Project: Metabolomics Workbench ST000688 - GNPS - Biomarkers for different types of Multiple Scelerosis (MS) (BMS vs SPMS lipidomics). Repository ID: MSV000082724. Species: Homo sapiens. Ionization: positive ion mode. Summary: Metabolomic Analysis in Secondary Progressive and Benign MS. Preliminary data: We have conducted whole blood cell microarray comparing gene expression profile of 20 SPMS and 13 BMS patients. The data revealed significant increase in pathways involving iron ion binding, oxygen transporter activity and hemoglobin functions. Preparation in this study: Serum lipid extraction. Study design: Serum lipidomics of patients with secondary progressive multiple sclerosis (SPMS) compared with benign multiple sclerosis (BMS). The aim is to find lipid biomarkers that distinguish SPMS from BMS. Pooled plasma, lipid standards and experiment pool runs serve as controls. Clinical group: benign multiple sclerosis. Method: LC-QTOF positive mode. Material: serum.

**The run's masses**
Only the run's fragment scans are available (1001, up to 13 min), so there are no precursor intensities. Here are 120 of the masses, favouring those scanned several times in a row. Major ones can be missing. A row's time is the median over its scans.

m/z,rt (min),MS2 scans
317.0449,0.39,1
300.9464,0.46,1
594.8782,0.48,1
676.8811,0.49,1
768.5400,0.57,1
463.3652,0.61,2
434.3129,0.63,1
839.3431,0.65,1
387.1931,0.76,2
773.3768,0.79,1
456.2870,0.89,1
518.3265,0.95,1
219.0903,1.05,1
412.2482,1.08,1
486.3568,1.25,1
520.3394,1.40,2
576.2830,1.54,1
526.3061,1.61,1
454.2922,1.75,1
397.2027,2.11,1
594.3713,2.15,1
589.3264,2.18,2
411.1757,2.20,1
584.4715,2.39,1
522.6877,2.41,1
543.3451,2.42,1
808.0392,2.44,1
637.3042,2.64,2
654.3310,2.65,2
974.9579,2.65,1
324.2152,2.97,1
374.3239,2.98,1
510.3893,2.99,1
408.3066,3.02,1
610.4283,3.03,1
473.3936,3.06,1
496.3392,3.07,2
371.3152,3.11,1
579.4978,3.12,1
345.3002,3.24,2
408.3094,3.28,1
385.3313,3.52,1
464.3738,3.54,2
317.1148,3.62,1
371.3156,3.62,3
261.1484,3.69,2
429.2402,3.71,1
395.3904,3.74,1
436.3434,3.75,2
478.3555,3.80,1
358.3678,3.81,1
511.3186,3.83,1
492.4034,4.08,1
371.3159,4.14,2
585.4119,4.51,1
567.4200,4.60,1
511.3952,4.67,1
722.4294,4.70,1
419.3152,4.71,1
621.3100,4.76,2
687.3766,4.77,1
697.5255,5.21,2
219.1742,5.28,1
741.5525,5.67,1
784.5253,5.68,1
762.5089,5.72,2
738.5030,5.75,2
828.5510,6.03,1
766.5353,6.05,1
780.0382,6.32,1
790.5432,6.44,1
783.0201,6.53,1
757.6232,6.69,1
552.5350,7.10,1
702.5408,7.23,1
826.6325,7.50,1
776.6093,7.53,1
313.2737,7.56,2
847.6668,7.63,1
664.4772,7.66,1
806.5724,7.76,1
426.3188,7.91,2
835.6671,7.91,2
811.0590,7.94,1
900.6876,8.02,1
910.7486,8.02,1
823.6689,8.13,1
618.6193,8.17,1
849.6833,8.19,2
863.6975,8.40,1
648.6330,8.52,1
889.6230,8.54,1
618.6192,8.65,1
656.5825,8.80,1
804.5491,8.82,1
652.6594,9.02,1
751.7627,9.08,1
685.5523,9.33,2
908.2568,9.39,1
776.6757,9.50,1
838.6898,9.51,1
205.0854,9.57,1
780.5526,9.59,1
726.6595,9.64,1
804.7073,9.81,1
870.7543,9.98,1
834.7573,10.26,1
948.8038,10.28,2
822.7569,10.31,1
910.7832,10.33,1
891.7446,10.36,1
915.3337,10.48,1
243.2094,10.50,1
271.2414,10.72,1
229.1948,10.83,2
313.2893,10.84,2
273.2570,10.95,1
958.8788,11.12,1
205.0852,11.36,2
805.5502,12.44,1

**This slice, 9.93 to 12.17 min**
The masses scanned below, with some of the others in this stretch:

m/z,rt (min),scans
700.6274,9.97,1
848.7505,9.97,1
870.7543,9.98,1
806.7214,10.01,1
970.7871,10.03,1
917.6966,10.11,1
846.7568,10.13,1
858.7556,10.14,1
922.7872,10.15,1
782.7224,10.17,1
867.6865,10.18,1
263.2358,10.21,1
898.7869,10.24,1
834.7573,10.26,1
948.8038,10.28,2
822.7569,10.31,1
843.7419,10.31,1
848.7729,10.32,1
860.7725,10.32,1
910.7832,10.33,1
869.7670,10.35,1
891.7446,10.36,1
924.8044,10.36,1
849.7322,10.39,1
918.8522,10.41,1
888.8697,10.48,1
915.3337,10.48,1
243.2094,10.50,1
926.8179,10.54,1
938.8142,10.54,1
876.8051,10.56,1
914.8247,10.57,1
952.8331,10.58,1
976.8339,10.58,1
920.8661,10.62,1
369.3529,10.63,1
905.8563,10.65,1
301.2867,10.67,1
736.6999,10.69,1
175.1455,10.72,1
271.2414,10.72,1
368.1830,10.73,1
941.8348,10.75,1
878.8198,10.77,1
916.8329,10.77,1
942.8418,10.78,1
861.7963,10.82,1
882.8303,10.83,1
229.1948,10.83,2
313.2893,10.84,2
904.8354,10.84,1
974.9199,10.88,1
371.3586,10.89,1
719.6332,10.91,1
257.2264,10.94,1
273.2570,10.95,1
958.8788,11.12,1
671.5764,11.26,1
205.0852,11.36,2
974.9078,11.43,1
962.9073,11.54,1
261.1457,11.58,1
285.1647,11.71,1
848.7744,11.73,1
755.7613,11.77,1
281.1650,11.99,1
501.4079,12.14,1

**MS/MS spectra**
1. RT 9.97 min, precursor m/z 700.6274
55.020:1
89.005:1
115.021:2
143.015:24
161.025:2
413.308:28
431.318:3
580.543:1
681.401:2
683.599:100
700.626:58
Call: Tentatively octadecyl 3-(3-octadecoxy-3-oxopropyl)sulfanylpropanoate, CCCCCCCCCCCCCCCCCCOC(=O)CCSCCC(=O)OCCCCCCCCCCCCCCCCCC or a related isomer (C42H82O4S, [M+NH4]+). (p = 0.52).
Fragment ions: 143.015 = C6H7O2S+; 683.599 = C42H83O4S+ (loss of NH3); 700.626 = C42H86NO4S+ precursor

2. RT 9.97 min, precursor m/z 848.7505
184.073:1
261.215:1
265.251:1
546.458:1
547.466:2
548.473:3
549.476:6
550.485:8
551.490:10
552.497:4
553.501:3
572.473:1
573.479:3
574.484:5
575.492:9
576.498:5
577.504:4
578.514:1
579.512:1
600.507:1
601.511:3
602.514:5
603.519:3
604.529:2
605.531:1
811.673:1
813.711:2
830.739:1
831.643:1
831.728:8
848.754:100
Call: Mass differences fit H2O to 830.739, H2O + NH3 to 813.711.

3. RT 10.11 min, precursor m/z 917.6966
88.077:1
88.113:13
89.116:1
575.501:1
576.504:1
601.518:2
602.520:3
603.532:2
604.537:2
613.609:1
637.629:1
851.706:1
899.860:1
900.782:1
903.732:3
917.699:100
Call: Ion formula C57H98KO6+; adduct and structure open. Another ion of the same compound would help confirm this.

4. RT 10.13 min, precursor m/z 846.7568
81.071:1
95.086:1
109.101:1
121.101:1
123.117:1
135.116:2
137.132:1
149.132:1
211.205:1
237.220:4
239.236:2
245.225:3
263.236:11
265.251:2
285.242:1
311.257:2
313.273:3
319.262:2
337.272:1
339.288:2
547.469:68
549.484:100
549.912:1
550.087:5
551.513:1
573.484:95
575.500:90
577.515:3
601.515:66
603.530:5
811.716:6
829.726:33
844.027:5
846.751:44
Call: Lipid: TG 50:3 (C53H96O6, [M+NH4]+). Only the total of carbons and double bonds is known.
Fragment ions: 263.236 = C18H31O+; 547.469 = C35H63O4+; 549.484 = C35H65O4+; 573.484 = C37H65O4+; 575.500 = C37H67O4+; 601.515 = C39H69O4+; 603.530 = C39H71O4+; 811.716 = C53H95O5+ (loss of H2O + NH3); 829.726 = C53H97O6+ (loss of NH3); 846.751 = C53H100NO6+ precursor

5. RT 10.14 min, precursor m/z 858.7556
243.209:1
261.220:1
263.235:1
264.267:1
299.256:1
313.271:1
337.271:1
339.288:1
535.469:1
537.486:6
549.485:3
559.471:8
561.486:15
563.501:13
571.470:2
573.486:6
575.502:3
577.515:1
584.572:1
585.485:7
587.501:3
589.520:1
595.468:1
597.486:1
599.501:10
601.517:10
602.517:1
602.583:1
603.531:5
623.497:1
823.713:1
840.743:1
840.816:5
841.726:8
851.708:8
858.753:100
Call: [M+NH4]+ of TG 51:4, C54H96O6 (rule-based lipid annotation).
Fragment ions: 243.209 = C18H27+; 261.220 = C18H29O+; 264.267 = C18H34N+; 299.256 = C18H35O3+; 313.271 = C19H37O3+; 337.271 = C21H37O3+; 339.288 = C21H39O3+; 535.469 = C34H63O4+; 537.486 = C34H65O4+; 549.485 = C35H65O4+; 559.471 = C36H63O4+; 561.486 = C36H65O4+; 563.501 = C36H67O4+; 571.470 = C37H63O4+; 573.486 = C37H65O4+; 575.502 = C37H67O4+; 577.515 = C37H69O4+; 585.485 = C38H65O4+; 587.501 = C38H67O4+; 589.520 = C38H69O4+; 599.501 = C39H67O4+; 601.517 = C39H69O4+; 602.517 = C38H68NO4+; 603.531 = C39H71O4+; 823.713 = C54H95O5+ (loss of H2O + NH3); 840.743 = C54H98NO5+ (loss of H2O); 841.726 = C54H97O6+ (loss of NH3); 858.753 = C54H100NO6+ precursor

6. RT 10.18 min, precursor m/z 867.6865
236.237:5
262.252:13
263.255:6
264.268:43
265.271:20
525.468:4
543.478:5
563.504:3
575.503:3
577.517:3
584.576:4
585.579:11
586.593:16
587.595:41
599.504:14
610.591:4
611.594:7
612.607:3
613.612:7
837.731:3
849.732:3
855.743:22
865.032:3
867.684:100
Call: Comes out with scan 4, and the two masses fit one molecule, C53H96O6, as [M+NH4]+ there and [M+K]+ here. So this ion is probably C53H96KO6+.

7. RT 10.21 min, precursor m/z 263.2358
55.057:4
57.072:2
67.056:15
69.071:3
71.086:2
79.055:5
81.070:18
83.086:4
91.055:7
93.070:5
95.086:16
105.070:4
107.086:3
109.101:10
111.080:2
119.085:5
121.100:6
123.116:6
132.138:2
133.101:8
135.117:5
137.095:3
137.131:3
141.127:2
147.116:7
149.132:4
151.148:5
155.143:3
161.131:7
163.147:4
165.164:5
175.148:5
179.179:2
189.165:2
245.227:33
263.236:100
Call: Ion formula C18H31O+; adduct and structure open. (p = 1.00). Class: Fatty Acyls.
Fragment ions: 69.071 = C5H9+; 71.086 = C5H11+; 79.055 = C6H7+; 81.070 = C6H9+; 83.086 = C6H11+; 91.055 = C7H7+; 93.070 = C7H9+; 95.086 = C7H11+; 105.070 = C8H9+; 107.086 = C8H11+; 109.101 = C8H13+; 111.080 = C7H11O+; 119.085 = C9H11+; 121.100 = C9H13+; 123.116 = C9H15+; 133.101 = C10H13+; 135.117 = C10H15+; 137.095 = C9H13O+; 137.131 = C10H17+; 141.127 = C9H17O+; 147.116 = C11H15+; 149.132 = C11H17+; 151.148 = C11H19+; 155.143 = C10H19O+; 161.131 = C12H17+; 163.147 = C12H19+; 165.164 = C12H21+ (loss of C6H10O); 175.148 = C13H19+ (loss of C5H12O); 179.179 = C13H23+ (loss of C5H8O); 189.165 = C14H21+ (loss of C4H10O); 245.227 = C18H29+ (loss of H2O); 263.236 = C18H31O+ precursor

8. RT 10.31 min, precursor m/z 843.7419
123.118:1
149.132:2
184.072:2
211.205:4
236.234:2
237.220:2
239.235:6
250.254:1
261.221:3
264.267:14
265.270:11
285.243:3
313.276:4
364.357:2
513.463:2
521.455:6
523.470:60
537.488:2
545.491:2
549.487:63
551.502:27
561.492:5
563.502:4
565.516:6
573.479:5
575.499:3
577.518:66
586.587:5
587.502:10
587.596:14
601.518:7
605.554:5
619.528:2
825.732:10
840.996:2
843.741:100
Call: Ion formula probably C54H99O6+.
Fragment ions: 211.205 = C14H27O+; 239.235 = C16H31O+; 261.221 = C18H29O+; 285.243 = C17H33O3+; 521.455 = C33H61O4+; 523.470 = C33H63O4+; 549.487 = C35H65O4+; 551.502 = C35H67O4+; 563.502 = C36H67O4+; 565.516 = C36H69O4+; 575.499 = C37H67O4+; 577.518 = C37H69O4+; 587.502 = C38H67O4+; 601.518 = C39H69O4+; 605.554 = C39H73O4+; 825.732 = C54H97O5+ (loss of H2O); 843.741 = C54H99O6+ precursor

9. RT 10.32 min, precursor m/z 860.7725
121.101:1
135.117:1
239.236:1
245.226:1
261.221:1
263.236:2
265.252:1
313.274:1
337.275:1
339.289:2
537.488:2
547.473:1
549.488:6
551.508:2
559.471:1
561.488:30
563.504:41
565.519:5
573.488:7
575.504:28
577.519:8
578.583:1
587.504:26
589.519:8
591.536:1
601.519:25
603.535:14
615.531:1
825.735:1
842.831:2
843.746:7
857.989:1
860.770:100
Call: [M+NH4]+ of TG 51:3, C54H98O6 (rule-based lipid annotation). Only the total of carbons and double bonds is known.
Fragment ions: 263.236 = C18H31O+; 339.289 = C21H39O3+; 549.488 = C35H65O4+; 561.488 = C36H65O4+; 563.504 = C36H67O4+; 565.519 = C36H69O4+; 573.488 = C37H65O4+; 575.504 = C37H67O4+; 577.519 = C37H69O4+; 587.504 = C38H67O4+; 589.519 = C38H69O4+; 601.519 = C39H69O4+; 603.535 = C39H71O4+; 843.746 = C54H99O6+ (loss of NH3); 860.770 = C54H102NO6+ precursor

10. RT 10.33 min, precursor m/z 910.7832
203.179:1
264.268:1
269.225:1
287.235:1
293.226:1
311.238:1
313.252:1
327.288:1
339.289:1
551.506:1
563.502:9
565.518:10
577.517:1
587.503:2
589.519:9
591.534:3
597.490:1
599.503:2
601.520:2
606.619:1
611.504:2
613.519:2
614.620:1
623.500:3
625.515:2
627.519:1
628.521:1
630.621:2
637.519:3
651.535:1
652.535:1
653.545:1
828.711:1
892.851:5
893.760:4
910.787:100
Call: triacylglycerol; TG 55:6; C58H100O6; [M+NH4]+. Only the total of carbons and double bonds is known.
Fragment ions: 203.179 = C15H23+; 264.268 = C18H34N+; 269.225 = C20H29+; 287.235 = C20H31O+; 293.226 = C22H29+; 311.238 = C22H31O+; 313.252 = C22H33O+; 327.288 = C20H39O3+; 339.289 = C21H39O3+; 563.502 = C36H67O4+; 565.518 = C36H69O4+; 577.517 = C37H69O4+; 587.503 = C38H67O4+; 589.519 = C38H69O4+; 591.534 = C38H71O4+; 597.490 = C39H65O4+; 599.503 = C39H67O4+; 601.520 = C39H69O4+; 606.619 = C40H80NO2+; 611.504 = C40H67O4+; 613.519 = C40H69O4+; 614.620 = C42H80NO+; 623.500 = C41H67O4+; 625.515 = C41H69O4+; 630.621 = C42H80NO2+; 637.519 = C42H69O4+; 651.535 = C43H71O4+; 653.545 = C43H73O4+; 828.711 = C52H94NO6+ (loss of C6H10); 893.760 = C58H101O6+ (loss of NH3); 910.787 = C58H104NO6+ precursor

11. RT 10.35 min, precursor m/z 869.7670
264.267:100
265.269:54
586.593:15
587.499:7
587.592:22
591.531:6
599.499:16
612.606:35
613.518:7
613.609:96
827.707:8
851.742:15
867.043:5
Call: Ion formula probably C56H101O6+. This scan alone may not settle the call.

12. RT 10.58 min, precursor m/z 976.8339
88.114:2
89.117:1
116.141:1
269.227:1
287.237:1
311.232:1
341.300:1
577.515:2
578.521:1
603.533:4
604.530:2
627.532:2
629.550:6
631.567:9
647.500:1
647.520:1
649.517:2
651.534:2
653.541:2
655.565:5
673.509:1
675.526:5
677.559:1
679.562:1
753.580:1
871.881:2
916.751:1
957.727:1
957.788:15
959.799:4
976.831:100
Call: Ion formula C63H110NO6+; adduct and structure open. (p = 0.97). Class: Glycerolipids.
Fragment ions: 269.227 = C20H29+; 287.237 = C20H31O+; 577.515 = C37H69O4+; 603.533 = C39H71O4+; 604.530 = C38H70NO4+; 627.532 = C41H71O4+; 629.550 = C41H73O4+; 631.567 = C41H75O4+; 647.500 = C43H67O4+; 647.520 = C40H71O6+; 649.517 = C43H69O4+; 651.534 = C43H71O4+; 655.565 = C43H75O4+; 679.562 = C45H75O4+; 959.799 = C63H107O6+ (loss of NH3); 976.831 = C63H110NO6+ precursor

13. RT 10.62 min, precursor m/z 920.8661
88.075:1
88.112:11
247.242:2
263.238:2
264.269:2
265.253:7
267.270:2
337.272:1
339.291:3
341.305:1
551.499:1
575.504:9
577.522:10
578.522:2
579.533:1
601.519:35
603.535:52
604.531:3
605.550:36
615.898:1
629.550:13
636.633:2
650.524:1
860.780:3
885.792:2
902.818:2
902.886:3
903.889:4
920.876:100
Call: Ion formula probably C58H114NO6+.

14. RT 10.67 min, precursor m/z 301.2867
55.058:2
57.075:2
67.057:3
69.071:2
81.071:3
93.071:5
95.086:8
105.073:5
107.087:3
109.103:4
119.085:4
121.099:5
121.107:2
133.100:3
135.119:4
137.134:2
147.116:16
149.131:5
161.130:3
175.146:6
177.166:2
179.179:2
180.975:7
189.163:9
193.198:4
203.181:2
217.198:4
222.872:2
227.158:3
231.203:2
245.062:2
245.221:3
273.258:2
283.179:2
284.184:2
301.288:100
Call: Fragments with one fitting formula: 119.085 C9H11+, 95.086 C7H11+, 81.071 C6H9+, 69.071 C5H9+. Ranked ion formulas (unconfirmed): C22H37+ 0.19.

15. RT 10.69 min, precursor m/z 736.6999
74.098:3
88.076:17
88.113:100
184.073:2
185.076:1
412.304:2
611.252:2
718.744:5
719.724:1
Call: Fragments with one fitting formula: 88.113 C5H14N+, 88.076 C4H10NO+. Ranked ion formulas (unconfirmed): C50H90NO2+ 0.61.

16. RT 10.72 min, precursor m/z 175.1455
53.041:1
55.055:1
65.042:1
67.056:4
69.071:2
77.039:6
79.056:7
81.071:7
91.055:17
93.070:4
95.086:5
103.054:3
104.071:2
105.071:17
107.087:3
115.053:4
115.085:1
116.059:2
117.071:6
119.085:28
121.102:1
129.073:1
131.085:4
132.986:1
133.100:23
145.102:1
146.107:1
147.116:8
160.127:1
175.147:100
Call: Fragments with one fitting formula: 104.071 C4H10NO2+, 95.086 C7H11+, 81.071 C6H9+, 69.071 C5H9+.

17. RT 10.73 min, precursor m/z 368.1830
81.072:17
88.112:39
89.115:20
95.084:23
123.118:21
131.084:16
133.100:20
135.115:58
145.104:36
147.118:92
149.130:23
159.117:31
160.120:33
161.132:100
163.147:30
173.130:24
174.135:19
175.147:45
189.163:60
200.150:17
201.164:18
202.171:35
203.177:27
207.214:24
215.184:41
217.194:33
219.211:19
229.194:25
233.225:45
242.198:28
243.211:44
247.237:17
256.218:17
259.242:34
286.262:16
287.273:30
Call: Ion formula probably C17H26N3O6+. The call may need more than this one scan. (p = 0.52).
Fragment ions: 88.112 = C5H14N+; 95.084 = C7H11+; 131.084 = C10H11+; 133.100 = C10H13+; 147.118 = C11H15+; 159.117 = C12H15+; 161.132 = C12H17+; 163.147 = C12H19+; 175.147 = C13H19+; 189.163 = C14H21+; 201.164 = C15H21+; 217.194 = C16H25+

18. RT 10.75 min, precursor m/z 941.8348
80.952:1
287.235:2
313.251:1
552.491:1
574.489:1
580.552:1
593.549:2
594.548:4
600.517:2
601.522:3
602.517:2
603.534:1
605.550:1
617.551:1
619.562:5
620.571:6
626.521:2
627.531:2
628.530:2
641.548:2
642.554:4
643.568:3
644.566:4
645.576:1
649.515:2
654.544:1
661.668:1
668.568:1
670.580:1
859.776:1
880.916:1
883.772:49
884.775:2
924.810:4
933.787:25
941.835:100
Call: Ion formula probably C60H110NO6+.

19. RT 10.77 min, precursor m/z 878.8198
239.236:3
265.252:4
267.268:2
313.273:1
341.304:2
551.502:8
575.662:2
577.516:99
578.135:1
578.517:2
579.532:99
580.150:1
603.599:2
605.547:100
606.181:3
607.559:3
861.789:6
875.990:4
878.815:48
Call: triacylglycerol; TG 52:1; C55H104O6; [M+NH4]+. Only the total of carbons and double bonds is known.
Fragment ions: 265.252 = C18H33O+; 551.502 = C35H67O4+; 577.516 = C37H69O4+; 579.532 = C37H71O4+; 605.547 = C39H73O4+; 861.789 = C55H105O6+ (loss of NH3); 878.815 = C55H108NO6+ precursor

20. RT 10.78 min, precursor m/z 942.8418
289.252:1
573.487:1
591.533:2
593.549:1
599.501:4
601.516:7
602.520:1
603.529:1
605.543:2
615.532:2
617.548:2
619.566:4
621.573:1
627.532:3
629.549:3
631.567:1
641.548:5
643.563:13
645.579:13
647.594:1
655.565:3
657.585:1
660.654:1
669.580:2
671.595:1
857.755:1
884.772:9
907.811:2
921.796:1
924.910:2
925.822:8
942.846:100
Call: Ion formula C60H112NO6+; adduct and structure open. (p = 0.92). Class: Glycerolipids. This scan alone may not settle the call.
Fragment ions: 289.252 = C20H33O+; 573.487 = C37H65O4+; 591.533 = C38H71O4+; 593.549 = C38H73O4+; 599.501 = C39H67O4+; 601.516 = C39H69O4+; 603.529 = C39H71O4+; 605.543 = C39H73O4+; 615.532 = C40H71O4+; 617.548 = C40H73O4+; 619.566 = C40H75O4+; 627.532 = C41H71O4+; 629.549 = C41H73O4+; 631.567 = C41H75O4+; 641.548 = C42H73O4+; 643.563 = C42H75O4+; 645.579 = C42H77O4+; 647.594 = C42H79O4+; 655.565 = C43H75O4+; 657.585 = C43H77O4+; 669.580 = C44H77O4+; 671.595 = C44H79O4+; 857.755 = C55H101O6+ (loss of C5H11N); 884.772 = C56H102NO6+ (loss of C4H10); 907.811 = C60H107O5+ (loss of H2O + NH3); 925.822 = C60H109O6+ (loss of NH3); 942.846 = C60H112NO6+ precursor

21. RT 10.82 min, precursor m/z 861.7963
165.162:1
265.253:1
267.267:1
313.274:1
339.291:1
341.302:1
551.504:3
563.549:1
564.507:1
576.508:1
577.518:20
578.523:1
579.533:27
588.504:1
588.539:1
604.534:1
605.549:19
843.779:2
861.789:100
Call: Appears at about the same time as scan 19, and the two masses fit one molecule, C55H104O6, as [M+NH4]+ there and [M+H]+ here. So this ion is probably C55H105O6+.
Fragment ions: 551.504 = C35H67O4+; 577.518 = C37H69O4+; 579.533 = C37H71O4+; 605.549 = C39H73O4+; 843.779 = C55H103O5+ (loss of H2O); 861.789 = C55H105O6+ precursor

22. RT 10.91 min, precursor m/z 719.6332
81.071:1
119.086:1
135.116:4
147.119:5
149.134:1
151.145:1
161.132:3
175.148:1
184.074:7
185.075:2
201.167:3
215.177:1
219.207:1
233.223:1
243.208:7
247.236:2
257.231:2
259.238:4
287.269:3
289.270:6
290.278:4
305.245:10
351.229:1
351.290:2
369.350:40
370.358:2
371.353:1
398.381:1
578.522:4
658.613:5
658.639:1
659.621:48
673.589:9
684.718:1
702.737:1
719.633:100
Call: Mass differences fit C2H6O to 673.589. Fragments with one fitting formula: 161.132 C12H17+.

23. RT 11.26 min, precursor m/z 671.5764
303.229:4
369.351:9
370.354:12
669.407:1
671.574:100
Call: A weak lead: CE 18:2, C45H76O2, [M+Na]+. (p = 0.54)

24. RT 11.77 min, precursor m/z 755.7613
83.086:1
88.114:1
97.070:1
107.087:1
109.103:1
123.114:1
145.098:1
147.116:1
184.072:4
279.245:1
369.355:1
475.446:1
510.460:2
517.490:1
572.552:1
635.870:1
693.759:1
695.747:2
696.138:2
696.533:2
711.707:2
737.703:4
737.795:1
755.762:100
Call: Fragments with one fitting formula: 147.116 C11H15+, 83.086 C6H11+.

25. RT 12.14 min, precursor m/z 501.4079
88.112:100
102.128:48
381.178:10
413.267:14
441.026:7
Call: Fragments with one fitting formula: 102.128 C6H16N+, 88.112 C5H14N+.

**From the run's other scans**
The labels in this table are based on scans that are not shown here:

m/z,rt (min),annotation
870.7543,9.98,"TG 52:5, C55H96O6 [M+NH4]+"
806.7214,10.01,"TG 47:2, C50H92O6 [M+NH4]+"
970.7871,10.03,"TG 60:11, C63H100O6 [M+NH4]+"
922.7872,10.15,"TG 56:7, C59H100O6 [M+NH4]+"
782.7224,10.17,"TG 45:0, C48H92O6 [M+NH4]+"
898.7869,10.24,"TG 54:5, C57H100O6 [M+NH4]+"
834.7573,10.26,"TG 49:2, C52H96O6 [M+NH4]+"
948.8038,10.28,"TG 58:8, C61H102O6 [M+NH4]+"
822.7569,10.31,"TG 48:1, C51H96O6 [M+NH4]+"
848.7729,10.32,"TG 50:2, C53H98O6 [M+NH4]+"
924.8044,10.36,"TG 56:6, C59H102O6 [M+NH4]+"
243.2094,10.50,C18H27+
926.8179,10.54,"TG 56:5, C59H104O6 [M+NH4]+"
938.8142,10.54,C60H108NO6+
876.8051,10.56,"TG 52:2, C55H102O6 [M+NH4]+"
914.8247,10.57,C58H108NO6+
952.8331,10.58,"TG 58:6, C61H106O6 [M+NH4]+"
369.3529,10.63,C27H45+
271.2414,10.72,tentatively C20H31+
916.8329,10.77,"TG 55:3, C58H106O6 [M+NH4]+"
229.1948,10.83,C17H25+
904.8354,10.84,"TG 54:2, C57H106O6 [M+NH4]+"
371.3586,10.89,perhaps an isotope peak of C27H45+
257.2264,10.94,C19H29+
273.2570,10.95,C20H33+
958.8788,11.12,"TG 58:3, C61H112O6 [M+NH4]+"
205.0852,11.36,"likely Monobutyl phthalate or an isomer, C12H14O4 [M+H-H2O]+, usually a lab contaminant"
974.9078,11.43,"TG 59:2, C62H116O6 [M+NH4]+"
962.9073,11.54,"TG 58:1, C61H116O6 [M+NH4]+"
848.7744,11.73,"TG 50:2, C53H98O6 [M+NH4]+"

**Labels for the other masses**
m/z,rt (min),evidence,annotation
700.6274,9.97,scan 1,"tentatively octadecyl 3-(3-octadecoxy-3-oxopropyl)sulfanylpropanoate or an isomer, C42H82O4S [M+NH4]+, usually a lab contaminant"
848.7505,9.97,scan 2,not assigned
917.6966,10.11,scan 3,probably C57H98KO6+
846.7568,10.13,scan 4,"TG 50:3, C53H96O6 [M+NH4]+"
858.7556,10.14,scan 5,"TG 51:4, C54H96O6 [M+NH4]+"
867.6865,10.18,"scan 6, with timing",probably [M+K]+ of the molecule that gives 846.7568 (TG 50:3)
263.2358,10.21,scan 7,C18H31O+
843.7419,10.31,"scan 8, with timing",probably [M+H]+ of the molecule that gives 860.7725 (TG 51:3)
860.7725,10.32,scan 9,"TG 51:3, C54H98O6 [M+NH4]+"
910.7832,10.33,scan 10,"TG 55:6, C58H100O6 [M+NH4]+"
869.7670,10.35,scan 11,tentatively C56H101O6+
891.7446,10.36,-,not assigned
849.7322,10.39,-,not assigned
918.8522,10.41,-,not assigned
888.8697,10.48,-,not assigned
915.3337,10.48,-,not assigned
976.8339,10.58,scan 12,C63H110NO6+
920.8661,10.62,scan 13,tentatively C58H114NO6+
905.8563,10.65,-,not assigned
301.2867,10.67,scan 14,not assigned
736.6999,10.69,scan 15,not assigned
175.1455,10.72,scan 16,not assigned
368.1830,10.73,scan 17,tentatively C17H26N3O6+
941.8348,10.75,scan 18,perhaps an isotope peak of C60H110NO6+
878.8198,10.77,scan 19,"TG 52:1, C55H104O6 [M+NH4]+"
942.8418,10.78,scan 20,probably C60H112NO6+
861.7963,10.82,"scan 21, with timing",probably [M+H]+ of the molecule that gives 878.8198 (TG 52:1)
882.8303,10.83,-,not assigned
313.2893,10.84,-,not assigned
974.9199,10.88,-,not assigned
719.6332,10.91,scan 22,not assigned
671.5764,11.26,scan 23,"tentatively CE 18:2, C45H76O2 [M+Na]+"
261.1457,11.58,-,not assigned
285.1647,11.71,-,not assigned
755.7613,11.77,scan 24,not assigned
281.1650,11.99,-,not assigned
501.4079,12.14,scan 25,not assigned

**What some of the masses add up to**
- At 10.13 min, 2 masses probably come from one molecule, TG 50:3 (C53H96O6): 846.7568 [M+NH4]+ and 867.6865 [M+K]+.
- At 10.32 min, 2 masses probably come from one molecule, TG 51:3 (C54H98O6): 860.7725 [M+NH4]+ and 843.7419 [M+H]+.
- At 10.77 min, 2 masses probably come from one molecule, TG 52:1 (C55H104O6): 878.8198 [M+NH4]+ and 861.7963 [M+H]+.